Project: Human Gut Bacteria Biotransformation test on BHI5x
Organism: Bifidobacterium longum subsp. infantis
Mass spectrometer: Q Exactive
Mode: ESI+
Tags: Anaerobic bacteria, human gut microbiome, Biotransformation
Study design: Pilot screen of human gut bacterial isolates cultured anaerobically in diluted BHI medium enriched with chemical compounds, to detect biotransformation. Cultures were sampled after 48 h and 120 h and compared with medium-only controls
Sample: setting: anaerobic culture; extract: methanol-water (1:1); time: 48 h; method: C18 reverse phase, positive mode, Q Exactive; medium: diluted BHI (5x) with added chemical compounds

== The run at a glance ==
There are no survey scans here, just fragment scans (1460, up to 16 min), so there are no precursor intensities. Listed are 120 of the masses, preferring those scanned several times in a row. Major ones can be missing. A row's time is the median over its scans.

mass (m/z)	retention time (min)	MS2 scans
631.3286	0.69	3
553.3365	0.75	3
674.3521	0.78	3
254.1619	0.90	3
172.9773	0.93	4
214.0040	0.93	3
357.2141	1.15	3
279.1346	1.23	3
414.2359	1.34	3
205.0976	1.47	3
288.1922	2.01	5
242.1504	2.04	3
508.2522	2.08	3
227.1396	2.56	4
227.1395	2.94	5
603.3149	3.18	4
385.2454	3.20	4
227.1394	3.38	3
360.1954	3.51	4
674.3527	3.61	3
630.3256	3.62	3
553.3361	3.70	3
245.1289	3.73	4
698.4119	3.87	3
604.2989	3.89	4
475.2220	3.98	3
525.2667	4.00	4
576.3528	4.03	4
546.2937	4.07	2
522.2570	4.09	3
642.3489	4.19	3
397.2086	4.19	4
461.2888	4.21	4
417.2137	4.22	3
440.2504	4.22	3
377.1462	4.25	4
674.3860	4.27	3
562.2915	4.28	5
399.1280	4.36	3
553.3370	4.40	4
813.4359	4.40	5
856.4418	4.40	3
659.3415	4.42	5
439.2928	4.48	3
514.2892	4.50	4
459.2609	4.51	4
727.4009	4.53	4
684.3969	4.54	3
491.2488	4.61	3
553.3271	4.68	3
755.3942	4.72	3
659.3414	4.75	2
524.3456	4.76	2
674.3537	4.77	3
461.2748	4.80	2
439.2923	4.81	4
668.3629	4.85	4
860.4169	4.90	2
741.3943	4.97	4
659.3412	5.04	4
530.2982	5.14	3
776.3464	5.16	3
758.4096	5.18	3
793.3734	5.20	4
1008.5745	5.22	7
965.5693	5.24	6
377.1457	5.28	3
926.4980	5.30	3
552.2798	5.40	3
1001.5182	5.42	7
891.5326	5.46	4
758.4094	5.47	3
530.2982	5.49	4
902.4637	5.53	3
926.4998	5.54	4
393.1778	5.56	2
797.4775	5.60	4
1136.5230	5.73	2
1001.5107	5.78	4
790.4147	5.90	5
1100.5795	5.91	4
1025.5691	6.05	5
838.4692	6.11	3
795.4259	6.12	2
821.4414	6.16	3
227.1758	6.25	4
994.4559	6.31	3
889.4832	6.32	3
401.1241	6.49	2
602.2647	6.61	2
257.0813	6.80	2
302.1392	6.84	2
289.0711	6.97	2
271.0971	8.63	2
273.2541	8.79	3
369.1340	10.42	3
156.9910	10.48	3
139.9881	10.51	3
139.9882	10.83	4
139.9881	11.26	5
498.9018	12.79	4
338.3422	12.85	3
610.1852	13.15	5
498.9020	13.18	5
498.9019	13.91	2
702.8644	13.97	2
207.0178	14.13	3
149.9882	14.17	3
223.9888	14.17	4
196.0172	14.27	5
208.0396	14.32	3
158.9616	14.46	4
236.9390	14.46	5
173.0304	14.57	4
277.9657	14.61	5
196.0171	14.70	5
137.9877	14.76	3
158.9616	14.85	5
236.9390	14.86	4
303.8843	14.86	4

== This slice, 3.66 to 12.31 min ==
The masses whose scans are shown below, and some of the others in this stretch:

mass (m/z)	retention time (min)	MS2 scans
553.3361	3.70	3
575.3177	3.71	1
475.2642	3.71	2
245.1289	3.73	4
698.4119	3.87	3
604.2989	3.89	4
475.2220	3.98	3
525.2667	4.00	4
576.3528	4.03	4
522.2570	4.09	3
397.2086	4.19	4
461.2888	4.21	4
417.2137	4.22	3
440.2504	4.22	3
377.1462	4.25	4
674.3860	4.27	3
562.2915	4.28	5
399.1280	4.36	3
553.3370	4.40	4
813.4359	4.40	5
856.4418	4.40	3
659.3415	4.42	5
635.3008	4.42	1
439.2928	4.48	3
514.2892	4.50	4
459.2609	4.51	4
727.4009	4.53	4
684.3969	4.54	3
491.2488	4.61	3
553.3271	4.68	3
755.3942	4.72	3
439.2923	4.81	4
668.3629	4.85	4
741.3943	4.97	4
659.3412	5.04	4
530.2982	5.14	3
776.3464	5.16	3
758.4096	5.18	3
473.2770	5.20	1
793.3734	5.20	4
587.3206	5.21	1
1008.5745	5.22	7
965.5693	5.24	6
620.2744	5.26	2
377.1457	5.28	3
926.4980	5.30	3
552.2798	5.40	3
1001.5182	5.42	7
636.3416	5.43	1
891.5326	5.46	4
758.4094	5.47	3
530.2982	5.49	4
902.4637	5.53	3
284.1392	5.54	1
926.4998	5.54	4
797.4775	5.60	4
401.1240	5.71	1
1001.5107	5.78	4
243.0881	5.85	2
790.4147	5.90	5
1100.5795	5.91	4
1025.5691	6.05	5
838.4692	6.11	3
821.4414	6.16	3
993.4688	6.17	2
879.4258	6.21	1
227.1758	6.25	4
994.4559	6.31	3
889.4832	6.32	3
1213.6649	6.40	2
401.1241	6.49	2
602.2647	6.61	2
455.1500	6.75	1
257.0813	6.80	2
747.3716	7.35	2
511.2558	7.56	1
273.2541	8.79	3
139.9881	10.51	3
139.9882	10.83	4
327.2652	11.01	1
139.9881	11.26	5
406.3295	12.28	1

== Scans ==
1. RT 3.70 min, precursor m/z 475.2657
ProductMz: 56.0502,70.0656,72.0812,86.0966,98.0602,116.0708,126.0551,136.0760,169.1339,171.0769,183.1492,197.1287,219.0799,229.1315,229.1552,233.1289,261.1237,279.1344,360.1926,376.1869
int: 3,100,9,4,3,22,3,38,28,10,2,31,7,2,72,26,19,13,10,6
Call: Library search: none. Tentative formulas, best first: C22H39N2O9+, score 0.45. Fragments with one fitting formula: 171.0769 C7H11N2O3+, 169.1339 C9H17N2O+, 136.0760 C8H10NO+, 116.0708 C5H10NO2+, 70.0656 C4H8N+.

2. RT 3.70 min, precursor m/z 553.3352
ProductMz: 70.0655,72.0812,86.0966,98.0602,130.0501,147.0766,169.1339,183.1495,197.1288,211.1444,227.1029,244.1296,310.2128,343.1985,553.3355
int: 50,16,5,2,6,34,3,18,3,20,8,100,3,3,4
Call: [M+H]+ of C26H44N6O7; a weak lead is CC(C)CC(N)C(=O)N1CCCC1C(=O)NC(C(=O)N1CCCC1C(=O)NC(CCC(N)=O)C(=O)O)C(C)C or something close to it. (p = 0.52).
Possible structures for C26H44N6O7 [M+H]+ (probability): 0.47 CC(C)CC(N)C(=O)N1CCCC1C(=O)NC(C(=O)N1CCCC1C(=O)NC(CCC(N)=O)C(=O)O)C(C)C; 0.53 other

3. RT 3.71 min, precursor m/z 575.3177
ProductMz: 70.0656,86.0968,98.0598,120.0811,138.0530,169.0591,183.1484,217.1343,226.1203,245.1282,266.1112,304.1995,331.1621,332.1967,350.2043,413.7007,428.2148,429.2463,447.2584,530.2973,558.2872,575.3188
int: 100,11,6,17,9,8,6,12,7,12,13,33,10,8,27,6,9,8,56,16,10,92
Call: Elutes with scan 2, and the two masses fit one molecule, C26H44N6O7, as [M+H]+ there and [M+Na]+ here. [M+Na]+ of C26H44N6O7; a weak lead is CC(C)CC(N)C(=O)N1CCCC1C(=O)NC(C(=O)N1CCCC1C(=O)NC(CCC(N)=O)C(=O)O)C(C)C or something close to it. (p = 0.50).
Possible structures for C26H44N6O7 [M+Na]+ (probability): 0.30 CC(C)CC(N)C(=O)N1CCCC1C(=O)NC(C(=O)N1CCCC1C(=O)NC(CCC(N)=O)C(=O)O)C(C)C; 0.05 CCC(C)C(N)C(=O)N1CCCC1C(=O)NC(C(=O)N1CCCC1C(=O)NC(CCC(N)=O)C(=O)O)C(C)C (in silico); 0.65 other

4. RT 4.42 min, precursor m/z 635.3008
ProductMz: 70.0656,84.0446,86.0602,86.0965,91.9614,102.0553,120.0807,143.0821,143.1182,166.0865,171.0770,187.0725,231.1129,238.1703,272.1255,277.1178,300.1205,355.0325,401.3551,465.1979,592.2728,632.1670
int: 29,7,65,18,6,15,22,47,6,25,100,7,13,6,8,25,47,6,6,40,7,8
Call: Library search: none. No formula scored well. Fragments with one fitting formula: 171.0770 C7H11N2O3+, 166.0865 C9H12NO2+, 143.0821 C6H11N2O2+, 86.0602 C4H8NO+, 70.0656 C4H8N+.

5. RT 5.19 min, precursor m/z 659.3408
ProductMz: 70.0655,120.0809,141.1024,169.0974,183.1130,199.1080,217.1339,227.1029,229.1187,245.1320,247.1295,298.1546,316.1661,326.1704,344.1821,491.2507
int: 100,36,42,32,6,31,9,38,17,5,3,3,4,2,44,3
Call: Fragment formulas: 344.1821 C15H26N3O6+, 227.1029 C10H15N2O4+, 169.0974 C8H13N2O2+, 141.1024 C7H13N2O+, 120.0809 C8H10N+, 70.0655 C4H8N+. Ion C32H47N6O9+, likely [M+H]+ of C32H46N6O9; structure open. (p = 1.00).
Possible structures for C32H46N6O9 [M+H]+ (probability): 0.24 CC(N)C(=O)N1CCCC1C(=O)NC(Cc1ccccc1)C(=O)N1CCCC1C(=O)NC(CCC(=O)O)C(=O)NC(C(=O)O)C(C)C (in silico); 0.76 other

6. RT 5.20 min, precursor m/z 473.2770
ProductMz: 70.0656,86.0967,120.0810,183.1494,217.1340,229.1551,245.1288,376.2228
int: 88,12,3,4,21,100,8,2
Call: Composition C25H37N4O5+; not identified further. (p = 0.94)

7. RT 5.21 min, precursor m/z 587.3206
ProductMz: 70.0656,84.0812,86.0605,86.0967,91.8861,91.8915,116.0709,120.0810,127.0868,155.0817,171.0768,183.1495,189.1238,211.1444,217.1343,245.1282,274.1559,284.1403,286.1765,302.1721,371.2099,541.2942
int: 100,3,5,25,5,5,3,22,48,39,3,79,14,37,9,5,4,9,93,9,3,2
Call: Fragment formulas: 286.1765 C13H24N3O4+, 70.0656 C4H8N+. Composition C29H43N6O7+; not identified further. (p = 1.00)

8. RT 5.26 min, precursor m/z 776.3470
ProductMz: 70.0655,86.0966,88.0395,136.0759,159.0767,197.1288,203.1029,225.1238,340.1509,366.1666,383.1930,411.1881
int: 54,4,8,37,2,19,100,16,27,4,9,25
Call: Composition C35H50N7O13+; not identified further. (p = 0.96) Likely class: Polypeptides.

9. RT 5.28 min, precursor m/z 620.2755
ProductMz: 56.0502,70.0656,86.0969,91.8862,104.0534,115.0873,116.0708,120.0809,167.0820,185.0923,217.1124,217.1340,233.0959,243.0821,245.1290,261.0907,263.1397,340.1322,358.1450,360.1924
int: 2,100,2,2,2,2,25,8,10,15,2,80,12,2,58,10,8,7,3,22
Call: Peaks explained: 245.1290 C14H17N2O2+, 217.1340 C13H17N2O+, 70.0656 C4H8N+. Ion C29H42N5O8S+, likely [M+H]+ of C29H41N5O8S; structure open. (p = 0.99).
Possible structures for C29H41N5O8S [M+H]+ (probability): 0.23 CSCCC(NC(=O)C(N)CCC(=O)O)C(=O)N1CCCC1C(=O)NC(Cc1ccccc1)C(=O)N1CCCC1C(=O)O (in silico); 0.77 other

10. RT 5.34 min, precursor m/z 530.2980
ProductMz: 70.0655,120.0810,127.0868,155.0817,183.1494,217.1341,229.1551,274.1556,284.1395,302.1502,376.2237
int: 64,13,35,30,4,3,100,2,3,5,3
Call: Fragment formulas: 229.1551 C11H21N2O3+, 127.0868 C6H11N2O+, 70.0655 C4H8N+. Ion C27H40N5O6+, likely [M+H]+ of C27H39N5O6; structure open. (p = 0.99). Likely class: Polypeptides.
Possible structures for C27H39N5O6 [M+H]+ (probability): 0.49 CCC(C)C(NC(=O)C1CCCN1C(=O)C(Cc1ccccc1)NC(=O)C1CCCN1C(=O)CN)C(=O)O; 0.21 CC(C)CC(NC(=O)C1CCCN1C(=O)C(Cc1ccccc1)NC(=O)C1CCCN1C(=O)CN)C(=O)O; 0.30 other

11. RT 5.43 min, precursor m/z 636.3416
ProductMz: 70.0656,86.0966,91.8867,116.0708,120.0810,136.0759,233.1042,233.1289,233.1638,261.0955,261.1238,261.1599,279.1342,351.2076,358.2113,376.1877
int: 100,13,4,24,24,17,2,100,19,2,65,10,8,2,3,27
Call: Ion C34H46N5O7+, likely [M+H]+ of C34H45N5O7; structure open. (p = 1.00).
Possible structures for C34H45N5O7 [M+H]+ (probability): 0.07 CCC(C)C(NC(=O)C(N)Cc1ccccc1)C(=O)N1CCCC1C(=O)NC(Cc1ccc(O)cc1)C(=O)N1CCCC1C(=O)O (in silico); 0.03 CC(C)CC(NC(=O)C(N)Cc1ccccc1)C(=O)N1CCCC1C(=O)NC(Cc1ccc(O)cc1)C(=O)N1CCCC1C(=O)O (in silico); 0.90 other

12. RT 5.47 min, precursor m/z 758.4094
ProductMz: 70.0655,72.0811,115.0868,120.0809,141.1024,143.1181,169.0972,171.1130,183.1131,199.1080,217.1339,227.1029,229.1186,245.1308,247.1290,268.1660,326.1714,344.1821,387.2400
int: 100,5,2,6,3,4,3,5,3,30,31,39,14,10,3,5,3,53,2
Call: Composition C37H56N7O10+; not identified further. (p = 0.99) Likely class: Carboxylic acids and derivatives.

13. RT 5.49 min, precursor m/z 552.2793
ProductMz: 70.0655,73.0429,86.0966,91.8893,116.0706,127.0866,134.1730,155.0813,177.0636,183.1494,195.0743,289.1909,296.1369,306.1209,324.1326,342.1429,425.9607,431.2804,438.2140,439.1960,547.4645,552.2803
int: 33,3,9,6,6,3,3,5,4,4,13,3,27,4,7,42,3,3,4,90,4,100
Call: Ion C27H39N5NaO6+, likely [M+Na]+ of C27H39N5O6; structure open. (p = 0.95).
Possible structures for C27H39N5O6 [M+Na]+ (probability): 0.07 CCC(C)C(NC(=O)C1CCCN1C(=O)C(Cc1ccccc1)NC(=O)CNC(=O)C1CCCN1)C(=O)O (in silico); 0.04 CCC(C)C(NC(=O)C1CCCN1C(=O)C(Cc1ccccc1)NC(=O)C1CCCN1C(=O)CN)C(=O)O; 0.03 CC(C)CC(NC(=O)C1CCCN1C(=O)C(Cc1ccccc1)NC(=O)CNC(=O)C1CCCN1)C(=O)O (in silico); 0.86 other

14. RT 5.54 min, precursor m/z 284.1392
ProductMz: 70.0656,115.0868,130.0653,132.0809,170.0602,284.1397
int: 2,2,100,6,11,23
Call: Assigned ions: 170.0602 C11H8NO+, 132.0809 C9H10N+, 130.0653 C9H8N+, 115.0868 C5H11N2O+, 70.0656 C4H8N+. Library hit: cyclo(L-Trp-L-Pro); C16H17N3O2; [M+H]+; O=C1NC(Cc2c[nH]c3ccccc23)C(=O)N2CCCC12. No standard was run, so an isomer is possible.

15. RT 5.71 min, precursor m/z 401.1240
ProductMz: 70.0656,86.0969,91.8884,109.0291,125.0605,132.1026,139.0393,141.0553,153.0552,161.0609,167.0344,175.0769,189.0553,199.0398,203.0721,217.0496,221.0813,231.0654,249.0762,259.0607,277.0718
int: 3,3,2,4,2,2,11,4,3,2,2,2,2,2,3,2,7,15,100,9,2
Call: Ion C21H21O8+, likely [M+H]+ of C21H20O8; structure open. (p = 0.95)

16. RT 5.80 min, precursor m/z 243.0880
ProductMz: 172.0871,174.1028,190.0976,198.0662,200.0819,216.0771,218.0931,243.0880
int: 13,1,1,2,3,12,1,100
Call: Level 2: lumichrome | C12H10N4O2 | [M+H]+ | c12nc(O)nc(O)c1nc1cc(C)c(C)cc1n2

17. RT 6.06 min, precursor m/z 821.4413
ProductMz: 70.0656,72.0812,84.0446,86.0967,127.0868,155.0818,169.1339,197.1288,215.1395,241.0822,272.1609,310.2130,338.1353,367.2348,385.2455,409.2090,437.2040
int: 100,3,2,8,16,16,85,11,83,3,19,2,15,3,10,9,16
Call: Ion C38H61N8O12+, likely [M+H]+ of C38H60N8O12; structure open. (p = 0.97).
Possible structures for C38H60N8O12 [M+H]+ (probability): 0.19 CC(C)CC(NC(=O)C(NC(=O)C1CCCN1C(=O)C(CCC(=O)O)NC(=O)C1CCC(=O)N1)C(C)C)C(=O)NCC(=O)N1CCCC1C(=O)NC(C(=O)O)C(C)C (in silico); 0.81 other

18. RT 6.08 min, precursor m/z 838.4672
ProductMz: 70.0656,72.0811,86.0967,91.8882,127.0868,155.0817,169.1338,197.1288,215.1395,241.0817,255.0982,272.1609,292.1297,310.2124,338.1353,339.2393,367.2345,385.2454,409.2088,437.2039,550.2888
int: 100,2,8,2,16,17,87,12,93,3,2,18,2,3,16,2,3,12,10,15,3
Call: Appears at about the same time as scan 17, and the two masses fit one molecule, C38H60N8O12, as [M+H]+ there and [M+NH4]+ here. The ion is then C38H64N9O12+.
Possible structures for C38H60N8O12 [M+NH4]+ (probability): 0.21 CC(C)CC(NC(=O)C(NC(=O)C1CCCN1C(=O)C(CCC(=O)O)NC(=O)C1CCC(=O)N1)C(C)C)C(=O)NCC(=O)N1CCCC1C(=O)NC(C(=O)O)C(C)C (in silico); 0.79 other

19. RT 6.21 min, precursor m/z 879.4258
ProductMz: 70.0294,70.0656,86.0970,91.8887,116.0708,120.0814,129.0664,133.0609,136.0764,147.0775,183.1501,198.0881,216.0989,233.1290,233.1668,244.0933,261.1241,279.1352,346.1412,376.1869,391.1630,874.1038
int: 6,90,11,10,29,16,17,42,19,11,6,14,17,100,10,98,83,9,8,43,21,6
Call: Assigned ions: 261.1241 C14H17N2O3+, 244.0933 C9H14N3O5+, 233.1290 C13H17N2O2+, 70.0656 C4H8N+. Ion C43H59N8O12+, likely [M+H]+ of C43H58N8O12; structure open. (p = 0.99)

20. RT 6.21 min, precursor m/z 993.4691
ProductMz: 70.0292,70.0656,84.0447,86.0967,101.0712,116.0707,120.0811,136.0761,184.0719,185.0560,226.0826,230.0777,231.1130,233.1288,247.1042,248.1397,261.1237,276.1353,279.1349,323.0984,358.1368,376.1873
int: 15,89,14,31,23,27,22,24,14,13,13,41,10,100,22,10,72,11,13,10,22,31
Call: Assigned product ions: 233.1288 C13H17N2O2+, 70.0656 C4H8N+. Composition C47H65N10O14+; not identified further. (p = 0.98)

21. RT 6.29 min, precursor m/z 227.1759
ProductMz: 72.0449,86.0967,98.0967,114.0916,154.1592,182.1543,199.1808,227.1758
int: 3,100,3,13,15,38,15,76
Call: Fragments: 199.1808 C11H23N2O+, 182.1543 C11H20NO+, 154.1592 C10H20N+, 114.0916 C6H12NO+, 86.0967 C5H12N+. Composition C12H23N2O2+; not identified further. (p = 1.00)

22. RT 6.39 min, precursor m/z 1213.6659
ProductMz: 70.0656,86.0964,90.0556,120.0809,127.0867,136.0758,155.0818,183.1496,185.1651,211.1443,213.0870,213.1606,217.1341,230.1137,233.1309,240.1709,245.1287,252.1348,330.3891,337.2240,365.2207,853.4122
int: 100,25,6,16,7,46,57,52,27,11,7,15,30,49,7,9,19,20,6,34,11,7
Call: Ion C61H89N12O14+, likely [M+H]+ of C61H88N12O14; structure open. (p = 0.97).
Possible structures for C61H88N12O14 [M+H]+ (probability): 0.49 CCC(C)C(NC(=O)C1CCCN1C(=O)CNC(=O)C1CCCN1C(=O)C(Cc1ccccc1)NC(=O)C1CCCN1C(=O)C(Cc1ccc(O)cc1)NC(=O)C(NC(=O)C(N)CC(C)C)C(C)C)C(=O)N1CCCC1C(=O)NC(CC(N)=O)C(=O)O; 0.51 other

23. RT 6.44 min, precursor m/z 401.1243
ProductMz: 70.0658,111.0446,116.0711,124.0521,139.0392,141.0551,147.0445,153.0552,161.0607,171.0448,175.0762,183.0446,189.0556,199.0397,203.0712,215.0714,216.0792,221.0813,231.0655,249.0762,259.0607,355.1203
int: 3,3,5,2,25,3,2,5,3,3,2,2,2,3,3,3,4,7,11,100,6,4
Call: Ion C21H21O8+, likely [M+H]+ of C21H20O8; structure open. (p = 0.97)

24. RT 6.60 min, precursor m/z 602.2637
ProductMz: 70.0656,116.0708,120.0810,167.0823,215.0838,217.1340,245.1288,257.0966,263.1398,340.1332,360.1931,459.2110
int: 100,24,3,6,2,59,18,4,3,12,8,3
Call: Fragments: 217.1340 C13H17N2O+, 116.0708 C5H10NO2+, 70.0656 C4H8N+. Ion C29H40N5O7S+, likely [M+H]+ of C29H39N5O7S; structure open. (p = 0.99). Likely class: Polypeptides.
Possible structures for C29H39N5O7S [M+H]+ (probability): 0.21 CSCCC(NC(=O)C1CCC(=O)N1)C(=O)N1CCCC1C(=O)NC(Cc1ccccc1)C(=O)N1CCCC1C(=O)O (in silico); 0.79 other

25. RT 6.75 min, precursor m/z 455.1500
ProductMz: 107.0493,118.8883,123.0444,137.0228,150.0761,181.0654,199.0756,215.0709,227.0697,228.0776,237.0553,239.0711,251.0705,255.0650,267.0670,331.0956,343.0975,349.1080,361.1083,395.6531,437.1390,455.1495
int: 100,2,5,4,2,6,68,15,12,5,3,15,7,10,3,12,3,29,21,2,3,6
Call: Putatively epsilon-viniferin (C28H22O6, [M+H]+): Oc1ccc(C=Cc2cc(O)cc3c2C(c2cc(O)cc(O)c2)C(c2ccc(O)cc2)O3)cc1

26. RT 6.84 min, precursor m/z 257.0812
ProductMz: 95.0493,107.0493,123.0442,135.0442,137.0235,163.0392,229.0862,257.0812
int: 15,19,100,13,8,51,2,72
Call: [M+H]+ of Dihydrodaidzein (C15H12O4); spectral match. O=C1c2ccc(O)cc2OCC1c1ccc(O)cc1

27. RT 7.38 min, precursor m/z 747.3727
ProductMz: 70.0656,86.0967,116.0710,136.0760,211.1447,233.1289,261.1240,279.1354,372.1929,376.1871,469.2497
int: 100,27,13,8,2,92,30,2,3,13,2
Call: Assigned product ions: 233.1289 C13H17N2O2+, 70.0656 C4H8N+. Composition C39H51N6O9+; not identified further. (p = 0.98)

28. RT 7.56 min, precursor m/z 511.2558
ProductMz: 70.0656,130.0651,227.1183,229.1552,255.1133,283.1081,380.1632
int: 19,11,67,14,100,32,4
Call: Ion C27H35N4O6+, likely [M+H]+ of C27H34N4O6; structure open. (p = 0.96)

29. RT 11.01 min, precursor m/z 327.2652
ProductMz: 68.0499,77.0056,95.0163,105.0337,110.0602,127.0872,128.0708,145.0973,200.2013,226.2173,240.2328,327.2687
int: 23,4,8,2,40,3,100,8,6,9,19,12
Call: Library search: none. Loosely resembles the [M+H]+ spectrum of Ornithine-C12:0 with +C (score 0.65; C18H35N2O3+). Tentative formulas, best first: C18H35N2O3+, score 0.64. Top candidate: [M+H]+ of C18H34N2O3. If C18H35N2O3+: fragment formulas: 128.0708 C6H10NO2+, 110.0602 C6H8NO+.

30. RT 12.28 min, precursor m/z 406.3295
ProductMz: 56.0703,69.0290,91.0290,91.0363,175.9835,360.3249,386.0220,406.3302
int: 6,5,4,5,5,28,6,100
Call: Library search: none. No formula scored well. Precursor loses CH2O2 to 360.3249. Fragments with one fitting formula: 91.0290 C5H3N2+.

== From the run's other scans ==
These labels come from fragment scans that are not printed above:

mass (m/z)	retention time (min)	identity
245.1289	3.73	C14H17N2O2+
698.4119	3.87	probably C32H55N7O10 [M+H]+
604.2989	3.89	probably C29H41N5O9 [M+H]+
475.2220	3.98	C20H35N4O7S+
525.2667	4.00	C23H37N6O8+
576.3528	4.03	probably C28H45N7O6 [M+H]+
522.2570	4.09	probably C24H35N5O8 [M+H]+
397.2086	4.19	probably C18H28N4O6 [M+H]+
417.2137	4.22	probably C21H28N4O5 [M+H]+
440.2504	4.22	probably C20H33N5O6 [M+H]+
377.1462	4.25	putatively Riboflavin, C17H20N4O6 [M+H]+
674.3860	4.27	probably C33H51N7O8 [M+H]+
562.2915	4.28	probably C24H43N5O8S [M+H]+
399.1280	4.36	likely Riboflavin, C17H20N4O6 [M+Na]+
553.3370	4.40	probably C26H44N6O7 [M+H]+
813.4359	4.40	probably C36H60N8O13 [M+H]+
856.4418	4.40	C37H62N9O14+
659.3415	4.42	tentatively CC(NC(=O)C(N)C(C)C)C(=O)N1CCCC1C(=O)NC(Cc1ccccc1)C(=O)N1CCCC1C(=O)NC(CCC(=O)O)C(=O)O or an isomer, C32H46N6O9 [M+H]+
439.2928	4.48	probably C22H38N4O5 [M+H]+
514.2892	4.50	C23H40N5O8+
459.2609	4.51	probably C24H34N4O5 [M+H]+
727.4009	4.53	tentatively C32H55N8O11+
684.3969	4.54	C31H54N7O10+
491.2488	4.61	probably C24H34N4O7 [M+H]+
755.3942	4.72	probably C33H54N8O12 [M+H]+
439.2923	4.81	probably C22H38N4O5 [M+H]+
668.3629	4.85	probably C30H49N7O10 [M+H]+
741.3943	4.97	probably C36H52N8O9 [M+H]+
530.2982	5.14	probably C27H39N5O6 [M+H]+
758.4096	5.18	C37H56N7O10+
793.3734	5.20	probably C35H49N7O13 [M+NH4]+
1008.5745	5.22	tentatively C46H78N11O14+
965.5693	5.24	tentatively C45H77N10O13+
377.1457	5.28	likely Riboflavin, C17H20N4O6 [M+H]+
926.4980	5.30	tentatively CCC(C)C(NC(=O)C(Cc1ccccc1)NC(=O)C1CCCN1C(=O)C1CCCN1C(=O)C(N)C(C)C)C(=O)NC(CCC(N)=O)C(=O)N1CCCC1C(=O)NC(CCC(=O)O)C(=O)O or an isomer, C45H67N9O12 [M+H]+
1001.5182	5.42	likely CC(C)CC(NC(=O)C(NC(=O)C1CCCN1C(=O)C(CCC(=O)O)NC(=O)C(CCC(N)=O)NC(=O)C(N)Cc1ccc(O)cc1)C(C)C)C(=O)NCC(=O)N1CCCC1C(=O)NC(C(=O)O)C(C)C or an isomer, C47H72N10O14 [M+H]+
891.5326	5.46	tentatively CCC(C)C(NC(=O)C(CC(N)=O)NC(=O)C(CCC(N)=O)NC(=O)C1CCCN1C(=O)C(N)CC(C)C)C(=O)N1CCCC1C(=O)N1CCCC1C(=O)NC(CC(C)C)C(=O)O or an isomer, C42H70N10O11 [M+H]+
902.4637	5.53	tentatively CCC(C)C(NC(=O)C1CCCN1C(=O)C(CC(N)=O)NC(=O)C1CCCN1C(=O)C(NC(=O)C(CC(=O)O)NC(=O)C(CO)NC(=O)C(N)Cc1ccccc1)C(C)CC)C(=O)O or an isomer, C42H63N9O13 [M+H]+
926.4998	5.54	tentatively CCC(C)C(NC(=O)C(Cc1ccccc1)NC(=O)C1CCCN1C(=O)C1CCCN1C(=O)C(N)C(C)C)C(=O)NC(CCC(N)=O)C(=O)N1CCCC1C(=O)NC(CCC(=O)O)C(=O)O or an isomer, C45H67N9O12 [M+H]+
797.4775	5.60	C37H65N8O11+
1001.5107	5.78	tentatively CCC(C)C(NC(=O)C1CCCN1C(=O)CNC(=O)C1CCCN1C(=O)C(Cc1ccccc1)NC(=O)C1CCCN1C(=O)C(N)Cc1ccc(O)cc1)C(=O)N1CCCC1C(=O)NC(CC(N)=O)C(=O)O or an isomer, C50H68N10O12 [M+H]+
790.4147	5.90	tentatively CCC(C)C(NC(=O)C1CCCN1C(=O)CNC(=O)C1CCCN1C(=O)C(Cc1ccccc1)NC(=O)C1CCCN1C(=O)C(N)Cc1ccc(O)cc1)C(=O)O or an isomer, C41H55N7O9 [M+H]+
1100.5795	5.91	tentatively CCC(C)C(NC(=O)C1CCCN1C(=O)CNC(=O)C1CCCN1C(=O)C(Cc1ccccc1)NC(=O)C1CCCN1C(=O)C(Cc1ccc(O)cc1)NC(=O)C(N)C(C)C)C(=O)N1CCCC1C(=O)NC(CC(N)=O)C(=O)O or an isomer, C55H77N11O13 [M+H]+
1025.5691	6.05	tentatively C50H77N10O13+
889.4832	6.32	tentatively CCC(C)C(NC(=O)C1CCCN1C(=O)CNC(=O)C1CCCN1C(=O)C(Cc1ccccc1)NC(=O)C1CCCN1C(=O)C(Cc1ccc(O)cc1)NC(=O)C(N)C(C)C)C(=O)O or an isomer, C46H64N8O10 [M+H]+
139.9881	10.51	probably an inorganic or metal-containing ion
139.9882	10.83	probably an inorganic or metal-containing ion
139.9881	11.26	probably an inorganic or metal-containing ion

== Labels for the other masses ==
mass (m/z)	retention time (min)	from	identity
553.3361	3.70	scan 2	tentatively CC(C)CC(N)C(=O)N1CCCC1C(=O)NC(C(=O)N1CCCC1C(=O)NC(CCC(N)=O)C(=O)O)C(C)C or an isomer, C26H44N6O7 [M+H]+
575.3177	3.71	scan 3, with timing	probably [M+Na]+ of the molecule that gives 553.3361 (C26H44N6O7)
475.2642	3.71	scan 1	not assigned
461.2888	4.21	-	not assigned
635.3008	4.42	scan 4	not assigned
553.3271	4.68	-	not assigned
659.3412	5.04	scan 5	probably C32H46N6O9 [M+H]+
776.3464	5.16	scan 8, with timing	probably [M+H]+ of the molecule that gives 793.3734 (C35H49N7O13)
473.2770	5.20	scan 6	C25H37N4O5+
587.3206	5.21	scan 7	C29H43N6O7+
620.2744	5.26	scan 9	probably C29H41N5O8S [M+H]+
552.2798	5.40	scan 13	probably C27H39N5O6 [M+Na]+
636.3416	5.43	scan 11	probably C34H45N5O7 [M+H]+
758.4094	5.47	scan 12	C37H56N7O10+
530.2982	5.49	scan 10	probably C27H39N5O6 [M+H]+
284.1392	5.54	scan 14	putatively cyclo(L-Trp-L-Pro), C16H17N3O2 [M+H]+
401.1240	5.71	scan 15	probably C21H20O8 [M+H]+
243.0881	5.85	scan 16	putatively lumichrome, C12H10N4O2 [M+H]+
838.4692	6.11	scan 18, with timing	probably [M+NH4]+ of the molecule that gives 821.4414 (C38H60N8O12)
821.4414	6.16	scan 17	probably C38H60N8O12 [M+H]+
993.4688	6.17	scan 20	C47H65N10O14+
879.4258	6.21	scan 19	probably C43H58N8O12 [M+H]+
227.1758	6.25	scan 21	C12H23N2O2+
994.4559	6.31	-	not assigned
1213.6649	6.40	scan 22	probably C61H88N12O14 [M+H]+
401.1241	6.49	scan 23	probably C21H20O8 [M+H]+
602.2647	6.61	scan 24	probably C29H39N5O7S [M+H]+
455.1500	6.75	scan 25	putatively epsilon-viniferin, C28H22O6 [M+H]+
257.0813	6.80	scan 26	putatively Dihydrodaidzein, C15H12O4 [M+H]+
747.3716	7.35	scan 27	C39H51N6O9+
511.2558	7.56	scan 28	probably C27H34N4O6 [M+H]+
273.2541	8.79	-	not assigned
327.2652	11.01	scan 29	not assigned
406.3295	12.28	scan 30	not assigned

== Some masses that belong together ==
- At 3.70 min, 2 masses probably come from one molecule, tentatively CC(C)CC(N)C(=O)N1CCCC1C(=O)NC(C(=O)N1CCCC1C(=O)NC(CCC(N)=O)C(=O)O)C(C)C or an isomer (C26H44N6O7): 553.3361 [M+H]+ and 575.3177 [M+Na]+.
- At 5.20 min, 2 masses probably come from one molecule, C35H49N7O13: 793.3734 [M+NH4]+ and 776.3464 [M+H]+.
- At 6.16 min, 2 masses probably come from one molecule, C38H60N8O12: 821.4414 [M+H]+ and 838.4692 [M+NH4]+.